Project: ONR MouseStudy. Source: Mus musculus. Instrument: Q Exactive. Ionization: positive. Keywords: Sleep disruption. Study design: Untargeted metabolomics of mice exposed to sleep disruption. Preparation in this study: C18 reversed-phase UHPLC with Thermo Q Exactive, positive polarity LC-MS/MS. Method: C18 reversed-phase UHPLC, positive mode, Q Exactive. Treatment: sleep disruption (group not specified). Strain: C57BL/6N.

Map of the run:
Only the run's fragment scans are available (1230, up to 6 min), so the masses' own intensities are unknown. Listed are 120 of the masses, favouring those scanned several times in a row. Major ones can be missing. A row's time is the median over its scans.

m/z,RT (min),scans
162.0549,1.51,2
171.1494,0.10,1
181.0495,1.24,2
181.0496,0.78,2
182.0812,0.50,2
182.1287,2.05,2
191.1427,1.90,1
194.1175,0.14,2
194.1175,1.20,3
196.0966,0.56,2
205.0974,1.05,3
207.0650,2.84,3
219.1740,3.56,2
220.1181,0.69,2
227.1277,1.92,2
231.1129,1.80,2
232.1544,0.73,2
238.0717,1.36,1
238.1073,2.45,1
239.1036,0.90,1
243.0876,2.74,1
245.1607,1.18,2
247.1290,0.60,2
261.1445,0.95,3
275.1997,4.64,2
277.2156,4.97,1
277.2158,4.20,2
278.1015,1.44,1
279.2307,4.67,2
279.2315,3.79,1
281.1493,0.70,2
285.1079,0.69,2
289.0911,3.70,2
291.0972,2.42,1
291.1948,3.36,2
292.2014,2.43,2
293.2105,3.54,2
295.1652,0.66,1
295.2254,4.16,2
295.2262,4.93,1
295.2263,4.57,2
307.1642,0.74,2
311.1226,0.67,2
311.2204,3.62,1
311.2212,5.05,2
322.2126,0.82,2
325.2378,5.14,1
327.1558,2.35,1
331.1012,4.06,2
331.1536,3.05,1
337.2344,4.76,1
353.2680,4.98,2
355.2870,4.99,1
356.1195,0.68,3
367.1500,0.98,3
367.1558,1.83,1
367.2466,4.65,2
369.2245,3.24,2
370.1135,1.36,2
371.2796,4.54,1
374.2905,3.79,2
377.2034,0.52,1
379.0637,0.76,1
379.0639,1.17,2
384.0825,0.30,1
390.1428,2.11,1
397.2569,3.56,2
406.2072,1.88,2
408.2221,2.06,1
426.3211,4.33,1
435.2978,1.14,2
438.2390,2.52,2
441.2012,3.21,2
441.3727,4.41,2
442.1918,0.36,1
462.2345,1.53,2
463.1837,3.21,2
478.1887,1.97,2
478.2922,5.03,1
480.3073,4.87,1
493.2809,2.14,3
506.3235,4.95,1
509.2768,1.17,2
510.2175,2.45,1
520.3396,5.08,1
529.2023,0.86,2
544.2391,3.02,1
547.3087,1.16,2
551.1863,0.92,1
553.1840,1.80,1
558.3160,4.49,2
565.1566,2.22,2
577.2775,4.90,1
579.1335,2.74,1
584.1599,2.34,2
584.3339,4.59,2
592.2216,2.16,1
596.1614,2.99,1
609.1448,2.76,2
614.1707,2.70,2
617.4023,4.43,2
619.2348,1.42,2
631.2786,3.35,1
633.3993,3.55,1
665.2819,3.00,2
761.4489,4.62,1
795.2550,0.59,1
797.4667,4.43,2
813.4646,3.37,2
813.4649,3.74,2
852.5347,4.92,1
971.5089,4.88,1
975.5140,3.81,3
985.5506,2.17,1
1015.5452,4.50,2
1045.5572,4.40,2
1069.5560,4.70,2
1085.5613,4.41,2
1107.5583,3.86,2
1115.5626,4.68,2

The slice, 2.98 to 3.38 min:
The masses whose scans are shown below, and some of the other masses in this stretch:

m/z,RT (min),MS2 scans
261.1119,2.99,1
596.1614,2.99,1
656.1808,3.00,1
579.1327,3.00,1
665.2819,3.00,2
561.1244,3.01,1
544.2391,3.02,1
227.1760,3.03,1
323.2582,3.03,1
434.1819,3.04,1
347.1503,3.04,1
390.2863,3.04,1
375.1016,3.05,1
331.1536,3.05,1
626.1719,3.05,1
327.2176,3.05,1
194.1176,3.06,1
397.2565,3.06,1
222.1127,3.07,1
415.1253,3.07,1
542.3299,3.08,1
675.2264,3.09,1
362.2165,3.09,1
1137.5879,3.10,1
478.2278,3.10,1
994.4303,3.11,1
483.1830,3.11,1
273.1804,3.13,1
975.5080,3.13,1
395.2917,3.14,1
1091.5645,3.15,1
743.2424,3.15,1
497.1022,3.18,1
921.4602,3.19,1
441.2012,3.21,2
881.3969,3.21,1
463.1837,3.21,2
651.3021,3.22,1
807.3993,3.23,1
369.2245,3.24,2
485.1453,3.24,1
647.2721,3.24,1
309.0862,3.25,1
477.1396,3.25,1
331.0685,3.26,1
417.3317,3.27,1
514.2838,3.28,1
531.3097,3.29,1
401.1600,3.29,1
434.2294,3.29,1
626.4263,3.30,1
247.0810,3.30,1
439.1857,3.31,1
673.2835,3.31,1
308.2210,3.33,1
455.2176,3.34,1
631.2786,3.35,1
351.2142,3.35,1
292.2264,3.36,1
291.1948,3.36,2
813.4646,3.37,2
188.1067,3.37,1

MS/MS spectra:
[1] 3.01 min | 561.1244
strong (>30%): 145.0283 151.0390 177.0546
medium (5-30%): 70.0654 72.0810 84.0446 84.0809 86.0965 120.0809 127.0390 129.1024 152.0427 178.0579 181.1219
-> Low-mass fragments fit 120.0809 C8H10N+, 86.0965 C5H12N+, 84.0809 C5H10N+, 84.0446 C4H6NO+, 72.0810 C4H10N+, 70.0654 C4H8N+. No confident formula. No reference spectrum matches.

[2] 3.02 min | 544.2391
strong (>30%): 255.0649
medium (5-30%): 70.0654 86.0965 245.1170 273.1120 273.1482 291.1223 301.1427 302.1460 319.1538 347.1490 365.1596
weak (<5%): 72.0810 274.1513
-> Tentative composition C25H38NO12+.
Fragment ions:
365.1596 = C19H25O7+ (C6H13NO5 lost)
347.1490 = C19H23O6+ (C6H15NO6 lost)
319.1538 = C18H23O5+
301.1427 = C18H21O4+
291.1223 = C16H19O5+
273.1482 = C17H21O3+
273.1120 = C16H17O4+
255.0649 = C15H11O4+
245.1170 = C15H17O3+

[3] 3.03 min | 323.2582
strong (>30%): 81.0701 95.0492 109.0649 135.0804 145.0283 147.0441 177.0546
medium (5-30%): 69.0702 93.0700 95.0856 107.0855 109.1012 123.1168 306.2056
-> Low-mass fragments fit 123.1168 C9H15+, 109.1012 C8H13+, 107.0855 C8H11+, 95.0856 C7H11+, 93.0700 C7H9+, 81.0701 C6H9+, 69.0702 C5H9+. No confident formula. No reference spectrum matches.

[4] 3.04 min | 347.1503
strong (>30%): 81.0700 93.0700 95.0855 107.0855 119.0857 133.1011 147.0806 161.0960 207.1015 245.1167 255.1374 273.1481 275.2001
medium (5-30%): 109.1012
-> Low-mass fragments fit 133.1011 C10H13+, 119.0857 C9H11+, 109.1012 C8H13+, 107.0855 C8H11+, 95.0855 C7H11+, 93.0700 C7H9+, 81.0700 C6H9+. No confident formula. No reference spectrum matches.

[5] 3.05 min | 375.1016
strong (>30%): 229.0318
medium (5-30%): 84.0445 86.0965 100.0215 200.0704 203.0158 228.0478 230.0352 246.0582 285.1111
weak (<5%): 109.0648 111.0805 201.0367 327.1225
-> Losses from the precursor: C5H7NO3 to 246.0582. Low-mass fragments fit 86.0965 C5H12N+, 84.0445 C4H6NO+. Tentative formulas, best first: C18H19N2O5S+, score 0.43. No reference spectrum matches.

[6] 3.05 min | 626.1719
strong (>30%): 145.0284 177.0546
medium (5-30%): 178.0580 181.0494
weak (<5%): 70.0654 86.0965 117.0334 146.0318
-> Likely formula C27H28O16 ([M+NH4]+, ion C27H32NO16+).
Fragment ions:
181.0494 = C9H9O4+
177.0546 = C10H9O3+
145.0284 = C9H5O2+

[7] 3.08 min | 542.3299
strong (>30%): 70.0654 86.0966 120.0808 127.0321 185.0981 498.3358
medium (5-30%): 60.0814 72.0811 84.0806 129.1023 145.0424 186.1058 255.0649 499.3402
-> Tentative composition C26H49NNaO9+. This ion alone may not settle the call.

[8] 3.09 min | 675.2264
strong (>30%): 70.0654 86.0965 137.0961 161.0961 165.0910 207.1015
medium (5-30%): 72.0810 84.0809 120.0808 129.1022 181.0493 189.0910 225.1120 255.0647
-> Tentative formulas, best first: C21H43N2O22+, score 0.89; C28H39N2O17+, score 0.10. Assuming C21H43N2O22+: assigned product ions: 255.0647 C15H11O4+, 225.1120 C12H17O4+, 207.1015 C12H15O3+, 189.0910 C12H13O2+, 181.0493 C9H9O4+, 165.0910 C10H13O2+, 161.0961 C11H13O+, 137.0961 C9H13O+, 129.1022 C6H13N2O+, 120.0808 C8H10N+, 86.0965 C5H12N+, 84.0809 C5H10N+, 72.0810 C4H10N+, 70.0654 C4H8N+. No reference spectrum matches.

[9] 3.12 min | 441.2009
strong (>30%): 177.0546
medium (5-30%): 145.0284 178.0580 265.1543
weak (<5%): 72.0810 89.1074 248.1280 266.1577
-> Neutral formula C24H28N2O6 ([M+H]+); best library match Diferuloyl putrescine, SMILES C(=O)(C=Cc1ccc(O)c(OC)c1)NCCCCNC(=O)C=Cc1ccc(O)c(OC)c1. A positional isomer or stereoisomer could give the same spectrum. (Benzenoids > Phenols).
Fragment ions:
265.1543 = C14H21N2O3+ (C10H8O3 lost)
248.1280 = C14H18NO3+ (C10H11NO3 lost)
177.0546 = C10H9O3+ feruloyl acylium
145.0284 = C9H5O2+

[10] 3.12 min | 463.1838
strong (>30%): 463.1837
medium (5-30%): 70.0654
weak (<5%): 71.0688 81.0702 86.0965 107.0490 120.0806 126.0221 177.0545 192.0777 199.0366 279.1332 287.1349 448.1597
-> Elutes with scan 9, and together they fit one molecule, C24H28N2O6, as [M+H]+ there and [M+Na]+ here. [M+Na]+ of C24H28N2O6; best candidate, uncertain: Diferuloyl putrescine, COc1cc(C=CC(=O)NCCCCNC(=O)C=Cc2ccc(O)c(OC)c2)ccc1O. This scan alone may not settle the call.
Fragment ions:
463.1837 = precursor
448.1597 = C23H25N2NaO6+•
287.1349 = C14H20N2NaO3+ (C10H8O3 lost)
199.0366 = C10H8NaO3+
192.0777 = C12H11NNa+
177.0545 = C10H9O3+
120.0806 = C8H10N+
107.0490 = C7H7O+
86.0965 = C5H12N+
81.0702 = C6H9+
70.0654 = C4H8N+
Candidates for C24H28N2O6 [M+Na]+, with the chance of each:
Diferuloyl putrescine, COc1cc(C=CC(=O)NCCCCNC(=O)C=Cc2ccc(O)c(OC)c2)ccc1O (0.57)
COc1ccc(C=CC(=O)NCCCCNC(=O)C=Cc2ccc(OC)c(O)c2)cc1O (0.04)
other (0.39)

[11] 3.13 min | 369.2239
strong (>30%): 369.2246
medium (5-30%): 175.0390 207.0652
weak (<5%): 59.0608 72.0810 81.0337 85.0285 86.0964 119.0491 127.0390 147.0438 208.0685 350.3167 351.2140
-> Losses from the precursor: H2O to 351.2140. Low-mass fragments fit 86.0964 C5H12N+, 85.0285 C4H5O2+, 72.0810 C4H10N+, 59.0608 C2H7N2+. No confident formula. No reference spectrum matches.

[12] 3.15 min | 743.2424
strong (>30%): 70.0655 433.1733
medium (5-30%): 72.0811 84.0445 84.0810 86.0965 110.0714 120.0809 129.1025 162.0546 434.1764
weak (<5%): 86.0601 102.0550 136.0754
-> Low-mass fragments fit 129.1025 C6H13N2O+, 120.0809 C8H10N+, 86.0965 C5H12N+, 84.0810 C5H10N+, 84.0445 C4H6NO+, 72.0811 C4H10N+, 70.0655 C4H8N+. No confident formula. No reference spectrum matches.

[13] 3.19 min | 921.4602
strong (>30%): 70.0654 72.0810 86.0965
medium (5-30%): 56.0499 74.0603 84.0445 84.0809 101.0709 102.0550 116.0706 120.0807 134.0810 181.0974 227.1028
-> Low-mass fragments fit 134.0810 C5H12NO3+, 120.0807 C8H10N+, 116.0706 C5H10NO2+, 102.0550 C4H8NO2+, 101.0709 C4H9N2O+, 86.0965 C5H12N+, 84.0809 C5H10N+, 84.0445 C4H6NO+, 74.0603 C3H8NO+, 72.0810 C4H10N+, 70.0654 C4H8N+, 56.0499 C3H6N+. No confident formula. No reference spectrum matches.

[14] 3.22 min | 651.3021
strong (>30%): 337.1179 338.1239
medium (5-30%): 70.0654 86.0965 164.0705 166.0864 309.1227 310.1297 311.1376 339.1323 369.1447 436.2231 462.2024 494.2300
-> Tentative composition C34H43N4O9+. This ion alone may not settle the call.
Fragment ions:
462.2024 = C26H28N3O5+ (C8H15NO4 lost)
436.2231 = C25H30N3O4+
369.1447 = C20H21N2O5+
339.1323 = C19H19N2O4+
337.1179 = C19H17N2O4+
311.1376 = C18H19N2O3+
310.1297 = C15H20NO6+
309.1227 = C18H17N2O3+
166.0864 = C9H12NO2+
164.0705 = C9H10NO2+
86.0965 = C5H12N+
70.0654 = C4H8N+

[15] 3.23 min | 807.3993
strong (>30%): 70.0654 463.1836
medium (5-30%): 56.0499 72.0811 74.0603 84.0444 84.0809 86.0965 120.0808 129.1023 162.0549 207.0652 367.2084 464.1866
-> Low-mass fragments fit 120.0808 C8H10N+, 86.0965 C5H12N+, 84.0809 C5H10N+, 84.0444 C4H6NO+, 74.0603 C3H8NO+, 72.0811 C4H10N+, 70.0654 C4H8N+, 56.0499 C3H6N+. No confident formula. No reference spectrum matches.

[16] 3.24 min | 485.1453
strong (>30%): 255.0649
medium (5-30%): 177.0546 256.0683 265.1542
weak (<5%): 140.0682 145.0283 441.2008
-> Tentative composition C25H25O10+.
Fragment ions:
255.0649 = C15H11O4+
177.0546 = C10H9O3+

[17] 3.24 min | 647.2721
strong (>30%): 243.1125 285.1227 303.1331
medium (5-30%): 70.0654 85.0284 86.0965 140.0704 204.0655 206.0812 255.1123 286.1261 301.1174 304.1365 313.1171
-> Low-mass fragments fit 86.0965 C5H12N+, 85.0284 C4H5O2+, 70.0654 C4H8N+. No confident formula. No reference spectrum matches.

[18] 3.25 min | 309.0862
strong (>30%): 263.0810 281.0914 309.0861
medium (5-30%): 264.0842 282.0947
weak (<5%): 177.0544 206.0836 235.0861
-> Likely Flazin, O=C(O)c1cc2c([nH]c3ccccc32)c(-c2ccc(CO)o2)n1 (C17H12N2O4, [M+H]+).
Fragment ions:
309.0861 = precursor
281.0914 = C16H13N2O3+ (CO lost)
263.0810 = C16H11N2O2+ (CH2O2 lost)
Candidates for C17H12N2O4 [M+H]+, with the chance of each:
Flazin, O=C(O)c1cc2c([nH]c3ccccc32)c(-c2ccc(CO)o2)n1 (0.75)
other (0.25)

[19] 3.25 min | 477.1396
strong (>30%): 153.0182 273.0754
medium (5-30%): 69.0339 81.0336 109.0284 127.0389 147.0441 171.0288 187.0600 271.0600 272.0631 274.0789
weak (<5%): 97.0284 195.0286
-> [M+H]+ of C23H24O11; a weak lead is CC(=O)OCC1OC(Oc2cc(O)c3c(c2)OC(c2ccc(O)cc2)CC3=O)C(O)C(O)C1O or something close to it. Likely class: Flavonoids.
Fragment ions:
273.0754 = C15H13O5+
271.0600 = C15H11O5+
195.0286 = C9H7O5+
187.0600 = C8H11O5+
171.0288 = C7H7O5+
153.0182 = C7H5O4+
147.0441 = C9H7O2+
127.0389 = C6H7O3+
109.0284 = C6H5O2+
97.0284 = C5H5O2+
81.0336 = C5H5O+
69.0339 = C4H5O+
Candidates for C23H24O11 [M+H]+, with the chance of each:
CC(=O)OCC1OC(Oc2cc(O)c3c(c2)OC(c2ccc(O)cc2)CC3=O)C(O)C(O)C1O (0.11)
other (0.89)

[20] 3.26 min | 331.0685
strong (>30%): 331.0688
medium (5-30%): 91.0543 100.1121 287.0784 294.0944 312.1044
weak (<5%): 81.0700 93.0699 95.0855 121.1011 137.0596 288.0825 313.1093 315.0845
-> Comes out with scan 18, and the two masses fit one molecule, C17H12N2O4, as [M+H]+ there and [M+Na]+ here. So this ion is probably C17H12N2NaO4+.

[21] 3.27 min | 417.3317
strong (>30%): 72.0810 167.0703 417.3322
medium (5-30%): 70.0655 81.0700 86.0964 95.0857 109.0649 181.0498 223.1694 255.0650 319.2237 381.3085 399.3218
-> Composition C22H45N2O5+; not identified further. This scan alone may not settle the call.
Fragment ions:
417.3322 = precursor
399.3218 = C22H43N2O4+ (H2O lost)
319.2237 = C15H31N2O5+ (C7H14 lost)
223.1694 = C14H23O2+
181.0498 = C9H9O4+
167.0703 = C9H11O3+
109.0649 = C7H9O+
95.0857 = C7H11+
86.0964 = C5H12N+
81.0700 = C6H9+
72.0810 = C4H10N+
70.0655 = C4H8N+

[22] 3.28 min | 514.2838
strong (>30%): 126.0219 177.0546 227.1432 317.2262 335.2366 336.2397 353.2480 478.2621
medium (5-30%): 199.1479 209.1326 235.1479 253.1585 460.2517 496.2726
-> [M+H]+ of C26H43NO7S; best candidate, uncertain: 7-oxo-taurodeoxycholate, CC(CCC(=O)NCCS(=O)(=O)O)C1CCC2C3C(=O)CC4CC(O)CCC4(C)C3CC(O)C12C. Likely class: Steroids and steroid derivatives.
Fragment ions:
496.2726 = C26H42NO6S+ (H2O lost)
478.2621 = C26H40NO5S+ (2 H2O lost)
460.2517 = C26H38NO4S+ (3 H2O lost)
353.2480 = C24H33O2+
335.2366 = C24H31O+
317.2262 = C24H29+
253.1585 = C18H21O+
235.1479 = C18H19+
227.1432 = C16H19O+
209.1326 = C16H17+
199.1479 = C15H19+
177.0546 = C10H9O3+
126.0219 = C2H8NO3S+
Candidates for C26H43NO7S [M+H]+, with the chance of each:
7-oxo-taurodeoxycholate, CC(CCC(=O)NCCS(=O)(=O)O)C1CCC2C3C(=O)CC4CC(O)CCC4(C)C3CC(O)C12C (0.53)
other (0.47)

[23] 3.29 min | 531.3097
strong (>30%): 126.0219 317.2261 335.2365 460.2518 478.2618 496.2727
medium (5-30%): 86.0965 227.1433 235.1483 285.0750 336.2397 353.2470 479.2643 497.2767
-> Appears at about the same time as scan 22, and together they fit one molecule, C26H43NO7S, as [M+H]+ there and [M+NH4]+ here. That would make the ion C26H47N2O7S+.
Fragment ions:
496.2727 = C26H42NO6S+ (H2O + NH3 lost)
478.2618 = C26H40NO5S+ (2 H2O + NH3 lost)
460.2518 = C26H38NO4S+
227.1433 = C16H19O+
126.0219 = C2H8NO3S+
86.0965 = C5H12N+
Candidates for C26H43NO7S [M+NH4]+, with the chance of each:
7-oxo-taurodeoxycholate, CC(CCC(=O)NCCS(=O)(=O)O)C1CCC2C3C(=O)CC4CC(O)CCC4(C)C3CC(O)C12C (0.38)
CC(CCC(=O)NCCS(=O)(=O)O)C1CCC23C4C(CC(O)C12C)C1(C)CCC(O)CC1CC43O (0.03)
other (0.59)

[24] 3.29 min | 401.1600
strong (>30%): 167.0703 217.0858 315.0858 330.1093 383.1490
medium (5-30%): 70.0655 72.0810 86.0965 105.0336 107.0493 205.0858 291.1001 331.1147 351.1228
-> Losses from the precursor: H2O to 383.1490. Tentative formulas, best first: C23H21N4O3+, score 0.51. Assuming C23H21N4O3+: peaks explained: 383.1490 C23H19N4O2+, 351.1228 C22H15N4O+, 315.0858 C18H11N4O2+, 217.0858 C13H13O3+, 205.0858 C12H13O3+, 167.0703 C9H11O3+, 107.0493 C7H7O+, 105.0336 C7H5O+, 86.0965 C5H12N+, 72.0810 C4H10N+, 70.0655 C4H8N+. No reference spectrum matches.

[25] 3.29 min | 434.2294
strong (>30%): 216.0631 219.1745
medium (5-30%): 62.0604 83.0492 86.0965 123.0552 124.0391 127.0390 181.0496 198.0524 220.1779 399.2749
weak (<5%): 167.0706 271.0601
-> Low-mass fragments fit 86.0965 C5H12N+, 62.0604 C2H8NO+. No confident formula. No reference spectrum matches.

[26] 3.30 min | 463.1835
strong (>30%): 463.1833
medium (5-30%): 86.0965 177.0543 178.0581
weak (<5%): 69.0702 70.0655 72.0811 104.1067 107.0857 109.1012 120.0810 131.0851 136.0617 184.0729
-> Elutes with scan 9, and the two masses fit one molecule, C24H28N2O6, as [M+H]+ there and [M+Na]+ here. [M+Na]+ of C24H28N2O6; best candidate, uncertain: Diferuloyl putrescine, COc1cc(C=CC(=O)NCCCCNC(=O)C=Cc2ccc(O)c(OC)c2)ccc1O. This scan alone may not settle the call.
Fragment ions:
463.1833 = precursor
177.0543 = C10H9O3+
131.0851 = C10H11+
120.0810 = C8H10N+
109.1012 = C8H13+
107.0857 = C8H11+
104.1067 = C5H14NO+
86.0965 = C5H12N+
72.0811 = C4H10N+
70.0655 = C4H8N+
69.0702 = C5H9+
Candidates for C24H28N2O6 [M+Na]+, with the chance of each:
Diferuloyl putrescine, COc1cc(C=CC(=O)NCCCCNC(=O)C=Cc2ccc(O)c(OC)c2)ccc1O (0.59)
COc1ccc(C=CC(=O)NCCCCNC(=O)C=Cc2ccc(OC)c(O)c2)cc1O (0.04)
other (0.37)

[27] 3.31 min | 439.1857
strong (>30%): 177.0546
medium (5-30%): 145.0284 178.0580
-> Tentative composition C24H27N2O6+. Likely class: Cinnamic acids and derivatives. This ion alone may not settle the call.
Fragment ions:
177.0546 = C10H9O3+
145.0284 = C9H5O2+

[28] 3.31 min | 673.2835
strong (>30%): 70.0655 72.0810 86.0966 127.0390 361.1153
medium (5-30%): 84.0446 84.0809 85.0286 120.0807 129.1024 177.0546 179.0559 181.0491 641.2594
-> Losses from the precursor: CH4O to 641.2594. Low-mass fragments fit 120.0807 C8H10N+, 86.0966 C5H12N+, 85.0286 C4H5O2+, 84.0809 C5H10N+, 84.0446 C4H6NO+, 72.0810 C4H10N+, 70.0655 C4H8N+. No confident formula. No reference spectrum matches.

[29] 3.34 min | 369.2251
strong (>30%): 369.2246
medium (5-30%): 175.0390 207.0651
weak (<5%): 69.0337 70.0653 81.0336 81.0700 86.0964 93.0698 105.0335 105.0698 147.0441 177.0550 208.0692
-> Low-mass fragments fit 105.0698 C8H9+, 93.0698 C7H9+, 86.0964 C5H12N+, 81.0700 C6H9+, 70.0653 C4H8N+, 69.0337 C4H5O+. No confident formula. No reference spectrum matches.

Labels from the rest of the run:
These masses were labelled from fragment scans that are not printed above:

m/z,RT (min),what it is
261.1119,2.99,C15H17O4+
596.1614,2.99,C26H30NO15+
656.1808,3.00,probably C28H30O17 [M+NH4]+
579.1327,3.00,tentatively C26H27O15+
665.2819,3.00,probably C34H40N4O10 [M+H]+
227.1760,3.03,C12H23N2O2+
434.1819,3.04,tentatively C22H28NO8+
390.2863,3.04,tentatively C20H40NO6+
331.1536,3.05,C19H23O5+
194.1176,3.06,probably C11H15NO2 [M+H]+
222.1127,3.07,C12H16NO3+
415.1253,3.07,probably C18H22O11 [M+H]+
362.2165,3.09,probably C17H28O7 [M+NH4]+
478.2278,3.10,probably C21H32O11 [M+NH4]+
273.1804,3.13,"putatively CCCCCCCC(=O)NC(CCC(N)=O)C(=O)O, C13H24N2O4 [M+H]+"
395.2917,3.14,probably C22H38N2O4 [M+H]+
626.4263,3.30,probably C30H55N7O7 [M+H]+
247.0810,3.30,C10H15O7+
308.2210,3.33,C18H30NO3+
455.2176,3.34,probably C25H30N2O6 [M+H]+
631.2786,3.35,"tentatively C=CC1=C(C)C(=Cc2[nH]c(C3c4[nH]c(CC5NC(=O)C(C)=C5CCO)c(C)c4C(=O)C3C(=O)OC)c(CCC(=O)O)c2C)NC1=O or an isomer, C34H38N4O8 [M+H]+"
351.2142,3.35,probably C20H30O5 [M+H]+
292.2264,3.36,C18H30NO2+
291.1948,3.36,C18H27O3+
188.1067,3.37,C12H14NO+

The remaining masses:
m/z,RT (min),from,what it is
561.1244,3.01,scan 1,unlabelled
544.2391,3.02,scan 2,tentatively C25H38NO12+
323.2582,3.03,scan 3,unlabelled
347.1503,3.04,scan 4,unlabelled
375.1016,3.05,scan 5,unlabelled
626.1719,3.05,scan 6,probably C27H28O16 [M+NH4]+
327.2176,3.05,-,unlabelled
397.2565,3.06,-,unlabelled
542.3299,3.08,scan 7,tentatively C26H49NNaO9+
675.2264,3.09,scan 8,unlabelled
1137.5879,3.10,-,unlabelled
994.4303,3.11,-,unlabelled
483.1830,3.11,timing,probably [M+Na]+ of the molecule that gives 478.2278 (C21H32O11)
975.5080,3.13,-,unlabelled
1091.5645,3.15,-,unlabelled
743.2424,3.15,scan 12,unlabelled
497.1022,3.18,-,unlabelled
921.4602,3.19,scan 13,unlabelled
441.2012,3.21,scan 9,"putatively Diferuloyl putrescine, C24H28N2O6 [M+H]+"
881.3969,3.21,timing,probably [2M+H]+ of the molecule that gives 441.2012 (putatively Diferuloyl putrescine)
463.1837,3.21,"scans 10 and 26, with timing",probably [M+Na]+ of the molecule that gives 441.2012 (putatively Diferuloyl putrescine)
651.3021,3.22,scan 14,tentatively C34H43N4O9+
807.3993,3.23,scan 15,unlabelled
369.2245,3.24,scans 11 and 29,unlabelled
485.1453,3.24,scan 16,tentatively C25H25O10+
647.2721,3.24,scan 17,unlabelled
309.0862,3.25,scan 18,"likely Flazin, C17H12N2O4 [M+H]+"
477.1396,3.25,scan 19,"tentatively CC(=O)OCC1OC(Oc2cc(O)c3c(c2)OC(c2ccc(O)cc2)CC3=O)C(O)C(O)C1O or an isomer, C23H24O11 [M+H]+"
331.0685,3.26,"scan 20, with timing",probably [M+Na]+ of the molecule that gives 309.0862 (likely Flazin)
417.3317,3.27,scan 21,probably C22H45N2O5+
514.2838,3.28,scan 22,"tentatively 7-oxo-taurodeoxycholate, C26H43NO7S [M+H]+"
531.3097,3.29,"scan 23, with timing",probably [M+NH4]+ of the molecule that gives 514.2838 (tentatively 7-oxo-taurodeoxycholate)
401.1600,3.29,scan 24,unlabelled
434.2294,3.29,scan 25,unlabelled
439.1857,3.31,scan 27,tentatively C24H27N2O6+
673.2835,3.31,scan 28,unlabelled
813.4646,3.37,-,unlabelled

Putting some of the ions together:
- At 3.10 min, 2 masses probably come from one molecule, C21H32O11: 478.2278 [M+NH4]+ and 483.1830 [M+Na]+.
- At 3.21 min, 3 masses probably come from one molecule, putatively Diferuloyl putrescine (C24H28N2O6): 441.2012 [M+H]+, 463.1837 [M+Na]+ and 881.3969 [2M+H]+.
- At 3.25 min, 2 masses probably come from one molecule, likely Flazin (C17H12N2O4): 309.0862 [M+H]+ and 331.0685 [M+Na]+.
- At 3.28 min, 2 masses probably come from one molecule, tentatively 7-oxo-taurodeoxycholate (C26H43NO7S): 514.2838 [M+H]+ and 531.3097 [M+NH4]+.